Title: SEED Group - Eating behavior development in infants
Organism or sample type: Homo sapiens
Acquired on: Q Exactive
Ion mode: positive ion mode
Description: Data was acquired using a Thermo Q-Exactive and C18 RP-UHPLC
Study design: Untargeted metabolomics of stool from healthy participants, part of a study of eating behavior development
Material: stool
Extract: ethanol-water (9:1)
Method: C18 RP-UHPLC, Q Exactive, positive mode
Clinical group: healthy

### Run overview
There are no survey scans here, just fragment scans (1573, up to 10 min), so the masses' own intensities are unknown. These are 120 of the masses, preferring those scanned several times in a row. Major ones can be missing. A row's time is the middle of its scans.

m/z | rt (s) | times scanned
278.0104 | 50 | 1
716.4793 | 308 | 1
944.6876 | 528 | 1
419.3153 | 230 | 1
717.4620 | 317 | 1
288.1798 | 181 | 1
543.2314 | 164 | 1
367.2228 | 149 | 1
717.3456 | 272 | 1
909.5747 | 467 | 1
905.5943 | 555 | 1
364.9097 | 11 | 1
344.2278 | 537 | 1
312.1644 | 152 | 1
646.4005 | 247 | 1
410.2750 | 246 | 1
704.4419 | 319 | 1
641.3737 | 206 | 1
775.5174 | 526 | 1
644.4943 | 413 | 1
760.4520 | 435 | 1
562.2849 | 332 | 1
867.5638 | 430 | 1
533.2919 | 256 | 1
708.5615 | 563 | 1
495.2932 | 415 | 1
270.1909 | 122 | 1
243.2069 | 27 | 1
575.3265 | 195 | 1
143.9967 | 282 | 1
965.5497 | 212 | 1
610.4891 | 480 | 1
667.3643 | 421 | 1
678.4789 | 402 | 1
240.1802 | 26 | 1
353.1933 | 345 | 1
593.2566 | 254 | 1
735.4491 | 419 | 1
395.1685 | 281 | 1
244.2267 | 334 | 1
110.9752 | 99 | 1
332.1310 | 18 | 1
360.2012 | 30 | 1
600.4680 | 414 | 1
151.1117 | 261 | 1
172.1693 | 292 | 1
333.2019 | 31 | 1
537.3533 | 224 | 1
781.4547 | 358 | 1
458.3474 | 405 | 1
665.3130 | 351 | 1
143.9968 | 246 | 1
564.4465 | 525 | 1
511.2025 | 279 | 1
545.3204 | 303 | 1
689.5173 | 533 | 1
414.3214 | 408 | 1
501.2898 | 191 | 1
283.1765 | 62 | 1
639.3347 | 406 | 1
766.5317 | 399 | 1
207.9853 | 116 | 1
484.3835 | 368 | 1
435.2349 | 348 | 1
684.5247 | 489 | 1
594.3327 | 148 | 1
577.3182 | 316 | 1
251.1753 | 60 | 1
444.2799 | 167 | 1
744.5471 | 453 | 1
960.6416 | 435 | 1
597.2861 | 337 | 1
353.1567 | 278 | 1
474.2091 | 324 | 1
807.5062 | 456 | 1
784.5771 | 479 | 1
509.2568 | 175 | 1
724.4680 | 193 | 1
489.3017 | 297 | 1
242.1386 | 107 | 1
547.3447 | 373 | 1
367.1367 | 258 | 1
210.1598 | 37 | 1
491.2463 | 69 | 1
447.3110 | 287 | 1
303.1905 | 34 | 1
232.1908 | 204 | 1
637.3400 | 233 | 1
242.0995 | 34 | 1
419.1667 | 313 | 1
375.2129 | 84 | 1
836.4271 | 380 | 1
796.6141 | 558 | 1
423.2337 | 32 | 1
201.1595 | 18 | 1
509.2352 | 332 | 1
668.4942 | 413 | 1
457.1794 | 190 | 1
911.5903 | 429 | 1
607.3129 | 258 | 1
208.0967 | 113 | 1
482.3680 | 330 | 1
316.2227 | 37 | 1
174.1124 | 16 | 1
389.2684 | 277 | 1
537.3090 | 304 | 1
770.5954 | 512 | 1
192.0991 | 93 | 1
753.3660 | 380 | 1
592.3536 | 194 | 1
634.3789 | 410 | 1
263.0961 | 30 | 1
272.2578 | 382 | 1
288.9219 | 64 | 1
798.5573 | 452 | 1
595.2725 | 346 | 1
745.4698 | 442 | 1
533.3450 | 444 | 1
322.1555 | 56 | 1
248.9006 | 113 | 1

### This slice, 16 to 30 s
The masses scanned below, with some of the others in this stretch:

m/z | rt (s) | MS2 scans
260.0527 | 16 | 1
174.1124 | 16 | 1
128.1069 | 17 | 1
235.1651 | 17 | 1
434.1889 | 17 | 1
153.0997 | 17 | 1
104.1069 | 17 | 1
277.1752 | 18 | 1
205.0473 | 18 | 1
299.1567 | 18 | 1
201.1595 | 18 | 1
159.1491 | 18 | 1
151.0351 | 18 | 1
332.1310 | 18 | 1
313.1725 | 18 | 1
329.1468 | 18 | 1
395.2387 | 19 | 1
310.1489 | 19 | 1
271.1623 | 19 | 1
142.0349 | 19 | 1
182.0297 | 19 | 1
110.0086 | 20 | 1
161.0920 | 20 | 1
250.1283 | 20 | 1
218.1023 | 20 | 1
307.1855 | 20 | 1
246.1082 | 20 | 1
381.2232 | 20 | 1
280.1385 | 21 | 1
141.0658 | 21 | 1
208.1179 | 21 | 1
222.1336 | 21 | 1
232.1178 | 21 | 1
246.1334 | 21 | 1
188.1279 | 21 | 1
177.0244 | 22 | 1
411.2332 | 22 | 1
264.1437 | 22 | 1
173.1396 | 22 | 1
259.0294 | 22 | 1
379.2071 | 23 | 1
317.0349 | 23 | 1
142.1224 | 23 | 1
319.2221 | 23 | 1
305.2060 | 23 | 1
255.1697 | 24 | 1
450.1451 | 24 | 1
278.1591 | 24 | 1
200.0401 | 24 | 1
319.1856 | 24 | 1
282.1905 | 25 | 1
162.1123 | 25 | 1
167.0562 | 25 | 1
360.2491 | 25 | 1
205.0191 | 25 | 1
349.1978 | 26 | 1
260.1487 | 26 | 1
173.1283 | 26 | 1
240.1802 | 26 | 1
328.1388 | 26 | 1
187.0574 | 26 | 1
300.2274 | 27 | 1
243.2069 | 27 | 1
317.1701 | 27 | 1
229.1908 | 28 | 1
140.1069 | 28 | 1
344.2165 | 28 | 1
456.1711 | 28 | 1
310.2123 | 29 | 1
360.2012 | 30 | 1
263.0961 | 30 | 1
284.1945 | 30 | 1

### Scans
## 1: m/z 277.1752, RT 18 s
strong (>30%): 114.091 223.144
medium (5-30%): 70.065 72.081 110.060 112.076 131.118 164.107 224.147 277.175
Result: Ion formula probably C12H25N2O5+.
Peaks:
70.065 C4H8N+
72.081 C4H10N+
110.060 C6H8NO+
112.076 C6H10NO+
114.091 C6H12NO+
131.118 C6H15N2O+
164.107 C10H14NO+
223.144 C12H19N2O2+ (loss of 3 H2O)
277.175 precursor

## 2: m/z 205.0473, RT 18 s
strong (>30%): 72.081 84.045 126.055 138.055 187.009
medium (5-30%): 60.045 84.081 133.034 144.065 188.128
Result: Fragments with one fitting formula: 138.055 C7H8NO2+, 126.055 C6H8NO2+, 84.045 C4H6NO+, 72.081 C4H10N+, 60.045 C2H6NO+. No confident formula. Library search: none.

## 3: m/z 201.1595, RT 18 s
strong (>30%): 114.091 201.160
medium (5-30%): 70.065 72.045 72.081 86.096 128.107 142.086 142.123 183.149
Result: The ion is C10H21N2O2+.
Peaks:
70.065 C4H8N+
72.045 C3H6NO+
72.081 C4H10N+
86.096 C5H12N+
114.091 C6H12NO+ (loss of C4H9NO)
128.107 C7H14NO+ (loss of C3H7NO)
142.086 C7H12NO2+ (loss of C3H9N)
142.123 C8H16NO+ (loss of C2H5NO)
183.149 C10H19N2O+ (loss of H2O)
201.160 precursor

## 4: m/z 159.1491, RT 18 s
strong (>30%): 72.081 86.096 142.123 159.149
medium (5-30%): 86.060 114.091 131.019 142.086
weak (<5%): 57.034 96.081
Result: Likely formula C8H18N2O ([M+H]+, ion C8H19N2O+).
Structure candidates for C8H18N2O [M+H]+, most likely first:
C3:0 Cadaverine, CCC(=O)NCCCCCN (0.23)
something else (0.77)
Peaks:
57.034 C3H5O+
72.081 C4H10N+ (loss of C4H9NO)
86.060 C4H8NO+ (loss of C4H11N)
86.096 C5H12N+ (loss of C3H7NO)
96.081 C6H10N+
114.091 C6H12NO+ (loss of C2H7N)
142.123 C8H16NO+ (loss of NH3)
159.149 precursor

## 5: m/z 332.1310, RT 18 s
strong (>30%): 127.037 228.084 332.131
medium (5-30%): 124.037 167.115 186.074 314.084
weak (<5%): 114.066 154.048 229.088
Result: Likely formula C12H23NO8 ([M+Na]+, ion C12H23NNaO8+). Likely class: Organooxygen compounds. This ion alone may not settle the call.
Peaks:
124.037 C4H7NNaO2+
127.037 C4H8NaO3+
154.048 C5H9NNaO3+
186.074 C6H13NNaO4+
228.084 C8H15NNaO5+
332.131 precursor

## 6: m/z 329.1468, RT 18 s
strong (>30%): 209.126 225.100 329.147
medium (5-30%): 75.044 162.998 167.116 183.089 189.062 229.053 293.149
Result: Likely formula C16H22N2O4 ([M+Na]+, ion C16H22N2NaO4+).
Structure candidates for C16H22N2O4 [M+Na]+, most likely first:
CC1OC(NCCc2c[nH]c3ccccc23)C(O)C(O)C1O (in silico) (0.14)
something else (0.86)
Peaks:
75.044 C3H7O2+
167.116 C7H16N2NaO+
183.089 C10H12N2Na+
209.126 C9H18N2NaO2+
225.100 C12H14N2NaO+
293.149 C15H21N2O4+ (loss of CHNa)
329.147 precursor

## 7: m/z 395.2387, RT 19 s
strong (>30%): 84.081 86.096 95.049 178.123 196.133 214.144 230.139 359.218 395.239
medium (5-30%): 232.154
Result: Likely formula C17H34N2O8 ([M+H]+, ion C17H35N2O8+).
Peaks:
84.081 C5H10N+
86.096 C5H12N+
95.049 C6H7O+
178.123 C11H16NO+
196.133 C11H18NO2+
214.144 C11H20NO3+
230.139 C11H20NO4+
232.154 C11H22NO4+
359.218 C17H31N2O6+ (loss of 2 H2O)
395.239 precursor

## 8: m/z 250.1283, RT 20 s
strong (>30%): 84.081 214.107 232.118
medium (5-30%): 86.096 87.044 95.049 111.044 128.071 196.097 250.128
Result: Likely formula C10H19NO6 ([M+H]+, ion C10H20NO6+).
Peaks:
84.081 C5H10N+
86.096 C5H12N+
87.044 C4H7O2+
95.049 C6H7O+
111.044 C6H7O2+
128.071 C6H10NO2+
196.097 C10H14NO3+ (loss of 3 H2O)
214.107 C10H16NO4+ (loss of 2 H2O)
232.118 C10H18NO5+ (loss of H2O)
250.128 precursor

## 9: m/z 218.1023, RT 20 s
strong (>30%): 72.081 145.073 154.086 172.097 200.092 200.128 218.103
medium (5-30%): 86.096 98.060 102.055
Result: Likely formula C9H15NO5 ([M+H]+, ion C9H16NO5+). Likely class: Carboxylic acids and derivatives. This scan alone may not settle the call.
Peaks:
72.081 C4H10N+
86.096 C5H12N+
98.060 C5H8NO+
102.055 C4H8NO2+
154.086 C8H12NO2+ (loss of CH2O2 + H2O)
172.097 C8H14NO3+ (loss of CH2O2)
200.092 C9H14NO4+ (loss of H2O)
218.103 precursor

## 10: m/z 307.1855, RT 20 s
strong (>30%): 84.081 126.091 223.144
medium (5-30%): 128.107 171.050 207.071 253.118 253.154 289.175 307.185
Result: Likely formula C13H26N2O6 ([M+H]+, ion C13H27N2O6+). Likely class: Organooxygen compounds.
Structure candidates for C13H26N2O6 [M+H]+, most likely first:
CC(=O)NCCCCCNCC(=O)C(O)C(O)C(O)CO (in silico) (0.18)
CC(=O)NCCCCCNCC1(O)OC(CO)C(O)C1O (in silico) (0.03)
something else (0.79)
Peaks:
84.081 C5H10N+
126.091 C7H12NO+
128.107 C7H14NO+
223.144 C12H19N2O2+
253.154 C13H21N2O3+ (loss of 3 H2O)
289.175 C13H25N2O5+ (loss of H2O)
307.185 precursor

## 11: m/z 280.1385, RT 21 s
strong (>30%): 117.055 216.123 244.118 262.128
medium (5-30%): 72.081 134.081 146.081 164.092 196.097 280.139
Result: Likely formula C11H21NO7 ([M+H]+, ion C11H22NO7+).
Structure candidates for C11H21NO7 [M+H]+, most likely first:
CC(C)C(NCC(=O)C(O)C(O)C(O)CO)C(=O)O (0.07)
CC(C)C(NC(C=O)C(O)C(O)C(O)CO)C(=O)O (0.05)
N-(1-deoxy-fructopyranos-1-yl)-valine betaine, CC(C)C(NCC1(O)OCC(O)C(O)C1O)C(=O)O (0.04)
N-(1-Deoxy-1-fructosyl)valine, CC(C)C(NCC1(O)OC(CO)C(O)C1O)C(=O)O (0.04)
something else (0.80)
Peaks:
72.081 C4H10N+
117.055 C5H9O3+
134.081 C5H12NO3+
146.081 C6H12NO3+
164.092 C6H14NO4+
196.097 C10H14NO3+
216.123 C10H18NO4+ (loss of CH2O2 + H2O)
244.118 C11H18NO5+ (loss of 2 H2O)
262.128 C11H20NO6+ (loss of H2O)
280.139 precursor

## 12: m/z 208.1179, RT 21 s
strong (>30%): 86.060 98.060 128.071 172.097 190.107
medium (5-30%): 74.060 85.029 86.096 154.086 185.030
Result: Likely formula C8H17NO5 ([M+H]+, ion C8H18NO5+).
Peaks:
74.060 C3H8NO+
85.029 C4H5O2+
86.060 C4H8NO+
86.096 C5H12N+
98.060 C5H8NO+
128.071 C6H10NO2+
154.086 C8H12NO2+ (loss of 3 H2O)
172.097 C8H14NO3+ (loss of 2 H2O)
190.107 C8H16NO4+ (loss of H2O)

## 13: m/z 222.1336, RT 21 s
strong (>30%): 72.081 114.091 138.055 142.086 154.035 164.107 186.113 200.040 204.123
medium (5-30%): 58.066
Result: Likely formula C9H19NO5 ([M+H]+, ion C9H20NO5+).
Structure candidates for C9H19NO5 [M+H]+, most likely first:
CCCNC(C=O)C(O)C(O)C(O)CO (0.10)
3,4,5,6-tetrahydroxy-2-(propan-2-ylamino)hexanal, CC(C)NC(C=O)C(O)C(O)C(O)CO (0.08)
CC(O)CNC(C=O)C(O)C(O)C(C)O (in silico) (0.03)
something else (0.79)
Peaks:
58.066 C3H8N+
72.081 C4H10N+
114.091 C6H12NO+
138.055 C7H8NO2+
142.086 C7H12NO2+
186.113 C9H16NO3+ (loss of 2 H2O)
204.123 C9H18NO4+ (loss of H2O)

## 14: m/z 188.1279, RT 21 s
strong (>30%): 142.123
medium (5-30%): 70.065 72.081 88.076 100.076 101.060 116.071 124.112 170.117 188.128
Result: The ion is C9H18NO3+. Likely class: Carboxylic acids and derivatives.
Peaks:
70.065 C4H8N+
72.081 C4H10N+
88.076 C4H10NO+
100.076 C5H10NO+ (loss of C4H8O2)
101.060 C5H9O2+ (loss of C4H9NO)
116.071 C5H10NO2+ (loss of C4H8O)
124.112 C8H14N+ (loss of CH2O2 + H2O)
142.123 C8H16NO+ (loss of CH2O2)
170.117 C9H16NO2+ (loss of H2O)
188.128 precursor

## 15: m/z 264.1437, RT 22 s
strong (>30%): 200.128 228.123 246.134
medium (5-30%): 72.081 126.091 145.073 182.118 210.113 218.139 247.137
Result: Likely formula C11H21NO6 ([M+H]+, ion C11H22NO6+). Likely class: Carboxylic acids and derivatives.
Structure candidates for C11H21NO6 [M+H]+, most likely first:
CC(C)CC(NCC(=O)C(O)C(O)CO)C(=O)O (0.19)
CC(C)CC(NCC1(O)OCC(O)C1O)C(=O)O (in silico) (0.11)
CCC(C)C(NCC(=O)C(O)C(O)CO)C(=O)O (0.04)
something else (0.66)
Peaks:
72.081 C4H10N+
126.091 C7H12NO+
182.118 C10H16NO2+
200.128 C10H18NO3+ (loss of CH2O2 + H2O)
210.113 C11H16NO3+ (loss of 3 H2O)
218.139 C10H20NO4+ (loss of CH2O2)
228.123 C11H18NO4+ (loss of 2 H2O)
246.134 C11H20NO5+ (loss of H2O)

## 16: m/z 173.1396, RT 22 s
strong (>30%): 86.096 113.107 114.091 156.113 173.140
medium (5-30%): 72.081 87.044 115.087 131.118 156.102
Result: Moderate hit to Acetylagmatine, NC(N)=NCCCCNC(C)=O; C7H16N4O as [M+H]+. The formula is firmer than the structure.
Peaks:
113.107 C6H13N2+ (loss of CH4N2O)
114.091 C6H12NO+ (loss of CH5N3)
115.087 C5H11N2O+ (loss of C2H6N2)
131.118 C6H15N2O+ (loss of CH2N2)
156.113 C7H14N3O+ (loss of NH3)
173.140 precursor

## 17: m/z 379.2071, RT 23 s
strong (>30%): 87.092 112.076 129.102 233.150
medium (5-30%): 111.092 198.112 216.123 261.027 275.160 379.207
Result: Likely formula C16H30N2O8 ([M+H]+, ion C16H31N2O8+). Likely class: Organooxygen compounds.
Structure candidates for C16H30N2O8 [M+H]+, most likely first:
CC1OC(N2CCN(C3OC(C)C(O)C(O)C3O)CC2)C(O)C(O)C1O (0.07)
CC1OC(NCC=CCNC2OC(C)C(O)C(O)C2O)C(O)C(O)C1O (in silico) (0.04)
something else (0.89)
Peaks:
87.092 C4H11N2+
111.092 C6H11N2+
112.076 C6H10NO+
129.102 C6H13N2O+
198.112 C10H16NO3+
216.123 C10H18NO4+
233.150 C10H21N2O4+
275.160 C12H23N2O5+
379.207 precursor

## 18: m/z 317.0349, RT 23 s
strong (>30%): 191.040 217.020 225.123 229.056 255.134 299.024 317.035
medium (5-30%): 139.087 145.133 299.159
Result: Precursor loses H2O to 299.024. No confident formula. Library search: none.

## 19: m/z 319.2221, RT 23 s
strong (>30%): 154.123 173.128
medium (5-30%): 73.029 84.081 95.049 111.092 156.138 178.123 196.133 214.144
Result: Ion formula probably C15H31N2O5+. The call may need more than this one scan.
Peaks:
73.029 C3H5O2+
84.081 C5H10N+
95.049 C6H7O+
111.092 C6H11N2+
154.123 C9H16NO+
156.138 C9H18NO+
173.128 C8H17N2O2+
214.144 C11H20NO3+

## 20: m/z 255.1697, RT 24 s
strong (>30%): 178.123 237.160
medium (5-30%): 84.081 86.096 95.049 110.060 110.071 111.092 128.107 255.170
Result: Likely formula C13H22N2O3 ([M+H]+, ion C13H23N2O3+).
Structure candidates for C13H22N2O3 [M+H]+, most likely first:
CC(=O)NCCCCCNCc1ccc(CO)o1 (in silico) (0.15)
something else (0.85)
Peaks:
84.081 C5H10N+
86.096 C5H12N+
95.049 C6H7O+
110.060 C6H8NO+
111.092 C6H11N2+
128.107 C7H14NO+
178.123 C11H16NO+ (loss of C2H7NO2)
237.160 C13H21N2O2+ (loss of H2O)
255.170 precursor

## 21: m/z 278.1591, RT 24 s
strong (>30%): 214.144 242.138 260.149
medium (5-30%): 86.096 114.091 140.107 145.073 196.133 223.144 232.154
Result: Likely formula C12H23NO6 ([M+H]+, ion C12H24NO6+).
Peaks:
86.096 C5H12N+
114.091 C6H12NO+
140.107 C8H14NO+
196.133 C11H18NO2+
214.144 C11H20NO3+ (loss of CH2O2 + H2O)
232.154 C11H22NO4+ (loss of CH2O2)
242.138 C12H20NO4+ (loss of 2 H2O)
260.149 C12H22NO5+ (loss of H2O)

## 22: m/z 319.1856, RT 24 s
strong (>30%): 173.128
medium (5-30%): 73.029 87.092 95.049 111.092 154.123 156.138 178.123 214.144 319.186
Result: Ion formula probably C14H27N2O6+.
Peaks:
73.029 C3H5O2+
87.092 C4H11N2+
95.049 C6H7O+
111.092 C6H11N2+
154.123 C9H16NO+
156.138 C9H18NO+
173.128 C8H17N2O2+
178.123 C11H16NO+
214.144 C11H20NO3+
319.186 precursor

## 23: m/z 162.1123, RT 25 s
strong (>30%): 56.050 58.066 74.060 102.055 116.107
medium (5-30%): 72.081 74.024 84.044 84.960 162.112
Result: The ion is C7H16NO3+. Likely class: Carboxylic acids and derivatives.
Peaks:
56.050 C3H6N+
58.066 C3H8N+
72.081 C4H10N+ (loss of C3H6O3)
74.024 C2H4NO2+ (loss of C5H12O)
74.060 C3H8NO+ (loss of C4H8O2)
84.044 C4H6NO+
102.055 C4H8NO2+ (loss of C3H8O)
116.107 C6H14NO+ (loss of CH2O2)
162.112 precursor

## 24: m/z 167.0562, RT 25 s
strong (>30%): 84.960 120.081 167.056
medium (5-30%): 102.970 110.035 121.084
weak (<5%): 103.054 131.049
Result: Ion formula probably C6H7N4O2+. The call may need more than this one scan. Much of the strong signal is not assigned to this ion.

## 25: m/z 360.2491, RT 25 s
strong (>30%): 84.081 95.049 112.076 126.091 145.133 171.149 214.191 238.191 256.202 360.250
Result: Ion formula probably C17H34N3O5+.
Peaks:
84.081 C5H10N+
95.049 C6H7O+
112.076 C6H10NO+
126.091 C7H12NO+
145.133 C7H17N2O+
171.149 C9H19N2O+
214.191 C11H24N3O+
238.191 C13H24N3O+
256.202 C13H26N3O2+
360.250 precursor

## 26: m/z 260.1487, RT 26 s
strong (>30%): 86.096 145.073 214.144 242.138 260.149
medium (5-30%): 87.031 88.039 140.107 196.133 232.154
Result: Appears at about the same time as scan 21, and together they fit one molecule, C12H23NO6, as [M+H]+ there and [M+H-H2O]+ here. So this ion is probably C12H22NO5+.
Peaks:
86.096 C5H12N+
88.039 C3H6NO2+
140.107 C8H14NO+
196.133 C11H18NO2+ (loss of CH2O2 + H2O)
214.144 C11H20NO3+ (loss of CH2O2)
232.154 C11H22NO4+ (loss of CO)
242.138 C12H20NO4+ (loss of H2O)
260.149 precursor

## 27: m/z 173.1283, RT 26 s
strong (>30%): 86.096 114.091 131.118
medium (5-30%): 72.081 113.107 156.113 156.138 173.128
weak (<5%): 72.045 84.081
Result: Level 2: N-(4-acetamidobutyl)acetamide | C8H16N2O2 | [M+H]+ | CC(=O)NCCCCNC(C)=O Regioisomers cannot be ruled out by MS2. Class: Organic acids and derivatives > Carboxylic acids and derivatives.
Peaks:
72.045 C3H6NO+
72.081 C4H10N+
84.081 C5H10N+ (loss of C3H7NO2)
86.096 C5H12N+ (loss of C3H5NO2)
113.107 C6H13N2+ (loss of C2H4O2)
114.091 C6H12NO+ (loss of C2H5NO)
131.118 C6H15N2O+ (loss of C2H2O)
173.128 precursor

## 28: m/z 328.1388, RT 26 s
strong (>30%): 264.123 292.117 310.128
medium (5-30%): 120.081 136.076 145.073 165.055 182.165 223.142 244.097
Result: Likely formula C15H21NO7 ([M+H]+, ion C15H22NO7+).
Peaks:
120.081 C8H10N+
136.076 C8H10NO+
165.055 C9H9O3+
244.097 C14H14NO3+
264.123 C14H18NO4+ (loss of CH2O2 + H2O)
292.117 C15H18NO5+ (loss of 2 H2O)
310.128 C15H20NO6+ (loss of H2O)

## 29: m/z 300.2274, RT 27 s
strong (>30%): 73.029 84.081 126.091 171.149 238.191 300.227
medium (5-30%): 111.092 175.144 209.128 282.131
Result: Ion C15H30N3O3+; neutral C15H29N3O3, RDBE 3; structure open.
Peaks:
73.029 C3H5O2+
84.081 C5H10N+
111.092 C6H11N2+
126.091 C7H12NO+
171.149 C9H19N2O+
175.144 C8H19N2O2+
238.191 C13H24N3O+ (loss of C2H6O2)
300.227 precursor

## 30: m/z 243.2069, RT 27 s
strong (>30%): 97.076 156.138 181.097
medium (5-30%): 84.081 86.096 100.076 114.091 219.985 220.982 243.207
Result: Ion formula probably C13H27N2O2+.
Peaks:
84.081 C5H10N+
86.096 C5H12N+
97.076 C5H9N2+
100.076 C5H10NO+
114.091 C6H12NO+
156.138 C9H18NO+ (loss of C4H9NO)
243.207 precursor

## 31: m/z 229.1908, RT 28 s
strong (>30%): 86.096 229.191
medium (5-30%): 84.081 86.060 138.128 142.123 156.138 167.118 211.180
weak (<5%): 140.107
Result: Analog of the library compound (CCCC(=O)NCCCCCNC(C)=O); mass difference +14.0157, +CH2. Ion C12H25N2O2+, neutral C12H24N2O2. Probably one more CH2 (methylated form or homolog); the site is not known. The scaffold is a hypothesis.
Peaks:
84.081 C5H10N+
86.060 C4H8NO+
86.096 C5H12N+
138.128 C9H16N+ (loss of C3H9NO2)
140.107 C8H14NO+ (loss of C4H11NO)
142.123 C8H16NO+ (loss of C4H9NO)
156.138 C9H18NO+ (loss of C3H7NO)
167.118 C9H15N2O+
211.180 C12H23N2O+ (loss of H2O)
229.191 precursor

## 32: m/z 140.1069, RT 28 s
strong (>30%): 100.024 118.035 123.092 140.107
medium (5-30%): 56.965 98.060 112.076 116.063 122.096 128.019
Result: Ion formula probably C8H14NO+. Much of the strong signal is not assigned to this ion.

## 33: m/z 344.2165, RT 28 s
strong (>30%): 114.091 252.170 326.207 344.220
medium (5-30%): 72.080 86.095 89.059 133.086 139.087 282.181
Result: Precursor loses H2O to 326.207. Candidate ion formulas, none certain: C16H30N3O5+ 0.70. The first would be C16H29N3O5 as [M+H]+. Under C16H30N3O5+: fragment formulas: 326.207 C16H28N3O4+, 282.181 C14H24N3O3+, 252.170 C13H22N3O2+, 139.087 C7H11N2O+, 114.091 C6H12NO+, 86.095 C5H12N+, 72.080 C4H10N+. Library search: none.

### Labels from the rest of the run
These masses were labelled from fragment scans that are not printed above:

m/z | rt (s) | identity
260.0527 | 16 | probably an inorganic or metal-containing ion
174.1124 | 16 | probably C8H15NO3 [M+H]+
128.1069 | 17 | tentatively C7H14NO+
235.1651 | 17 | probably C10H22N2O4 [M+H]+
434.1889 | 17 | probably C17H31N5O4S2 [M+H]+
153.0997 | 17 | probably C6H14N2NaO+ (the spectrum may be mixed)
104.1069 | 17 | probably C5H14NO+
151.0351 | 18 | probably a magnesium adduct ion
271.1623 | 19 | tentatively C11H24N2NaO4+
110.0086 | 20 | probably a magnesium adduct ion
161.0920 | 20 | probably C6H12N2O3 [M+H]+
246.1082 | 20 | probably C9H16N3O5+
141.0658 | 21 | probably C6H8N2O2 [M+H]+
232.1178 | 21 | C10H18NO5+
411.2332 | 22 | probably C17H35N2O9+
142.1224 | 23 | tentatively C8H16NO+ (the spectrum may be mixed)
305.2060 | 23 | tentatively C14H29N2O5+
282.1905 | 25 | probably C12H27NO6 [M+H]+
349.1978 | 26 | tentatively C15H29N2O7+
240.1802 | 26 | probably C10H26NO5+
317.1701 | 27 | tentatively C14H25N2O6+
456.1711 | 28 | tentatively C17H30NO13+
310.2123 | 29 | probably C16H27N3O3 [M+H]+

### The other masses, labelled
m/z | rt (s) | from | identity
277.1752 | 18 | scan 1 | tentatively C12H25N2O5+
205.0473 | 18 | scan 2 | unknown
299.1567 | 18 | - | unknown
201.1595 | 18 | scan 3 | C10H21N2O2+
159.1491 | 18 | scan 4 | probably C8H18N2O [M+H]+
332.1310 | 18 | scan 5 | probably C12H23NO8 [M+Na]+
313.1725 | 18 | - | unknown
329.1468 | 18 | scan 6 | probably C16H22N2O4 [M+Na]+
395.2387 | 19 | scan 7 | probably C17H34N2O8 [M+H]+
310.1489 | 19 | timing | probably [M+H]+ of the molecule that gives 332.1310 (C12H23NO8)
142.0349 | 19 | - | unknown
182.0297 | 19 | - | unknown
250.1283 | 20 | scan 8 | probably C10H19NO6 [M+H]+
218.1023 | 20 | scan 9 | probably C9H15NO5 [M+H]+
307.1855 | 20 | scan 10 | probably C13H26N2O6 [M+H]+
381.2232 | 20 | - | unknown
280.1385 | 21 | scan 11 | probably C11H21NO7 [M+H]+
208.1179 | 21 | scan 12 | probably C8H17NO5 [M+H]+
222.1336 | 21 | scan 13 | probably C9H19NO5 [M+H]+
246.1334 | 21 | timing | probably [M+H-H2O]+ of the molecule that gives 264.1437 (C11H21NO6)
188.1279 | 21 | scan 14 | C9H18NO3+
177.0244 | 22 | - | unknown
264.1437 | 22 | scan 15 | probably C11H21NO6 [M+H]+
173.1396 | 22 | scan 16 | tentatively Acetylagmatine or an isomer, C7H16N4O [M+H]+
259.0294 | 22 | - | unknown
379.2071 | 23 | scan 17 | probably C16H30N2O8 [M+H]+
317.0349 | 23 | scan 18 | unknown
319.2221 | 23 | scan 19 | tentatively C15H31N2O5+
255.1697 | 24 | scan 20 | probably C13H22N2O3 [M+H]+
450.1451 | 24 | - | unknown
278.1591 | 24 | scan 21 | probably C12H23NO6 [M+H]+
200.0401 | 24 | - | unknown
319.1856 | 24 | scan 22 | tentatively C14H27N2O6+
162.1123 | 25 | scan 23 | C7H16NO3+
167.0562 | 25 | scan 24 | tentatively C6H7N4O2+ (the spectrum may be mixed)
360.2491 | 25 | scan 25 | tentatively C17H34N3O5+
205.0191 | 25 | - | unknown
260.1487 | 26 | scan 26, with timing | probably [M+H-H2O]+ of the molecule that gives 278.1591 (C12H23NO6)
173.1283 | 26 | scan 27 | putatively N-(4-acetamidobutyl)acetamide, C8H16N2O2 [M+H]+
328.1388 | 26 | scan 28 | probably C15H21NO7 [M+H]+
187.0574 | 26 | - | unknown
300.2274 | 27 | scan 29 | C15H30N3O3+
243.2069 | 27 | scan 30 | tentatively C13H27N2O2+
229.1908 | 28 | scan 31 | C12H25N2O2+
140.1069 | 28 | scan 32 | tentatively C8H14NO+ (the spectrum may be mixed)
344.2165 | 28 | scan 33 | unknown
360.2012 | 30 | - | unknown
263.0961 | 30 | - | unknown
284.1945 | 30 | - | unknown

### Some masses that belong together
- At 18 s, 2 masses probably come from one molecule, C12H23NO8: 332.1310 [M+Na]+ and 310.1489 [M+H]+.
- At 22 s, 2 masses probably come from one molecule, C11H21NO6: 264.1437 [M+H]+ and 246.1334 [M+H-H2O]+.
- At 24 s, 2 masses probably come from one molecule, C12H23NO6: 278.1591 [M+H]+ and 260.1487 [M+H-H2O]+.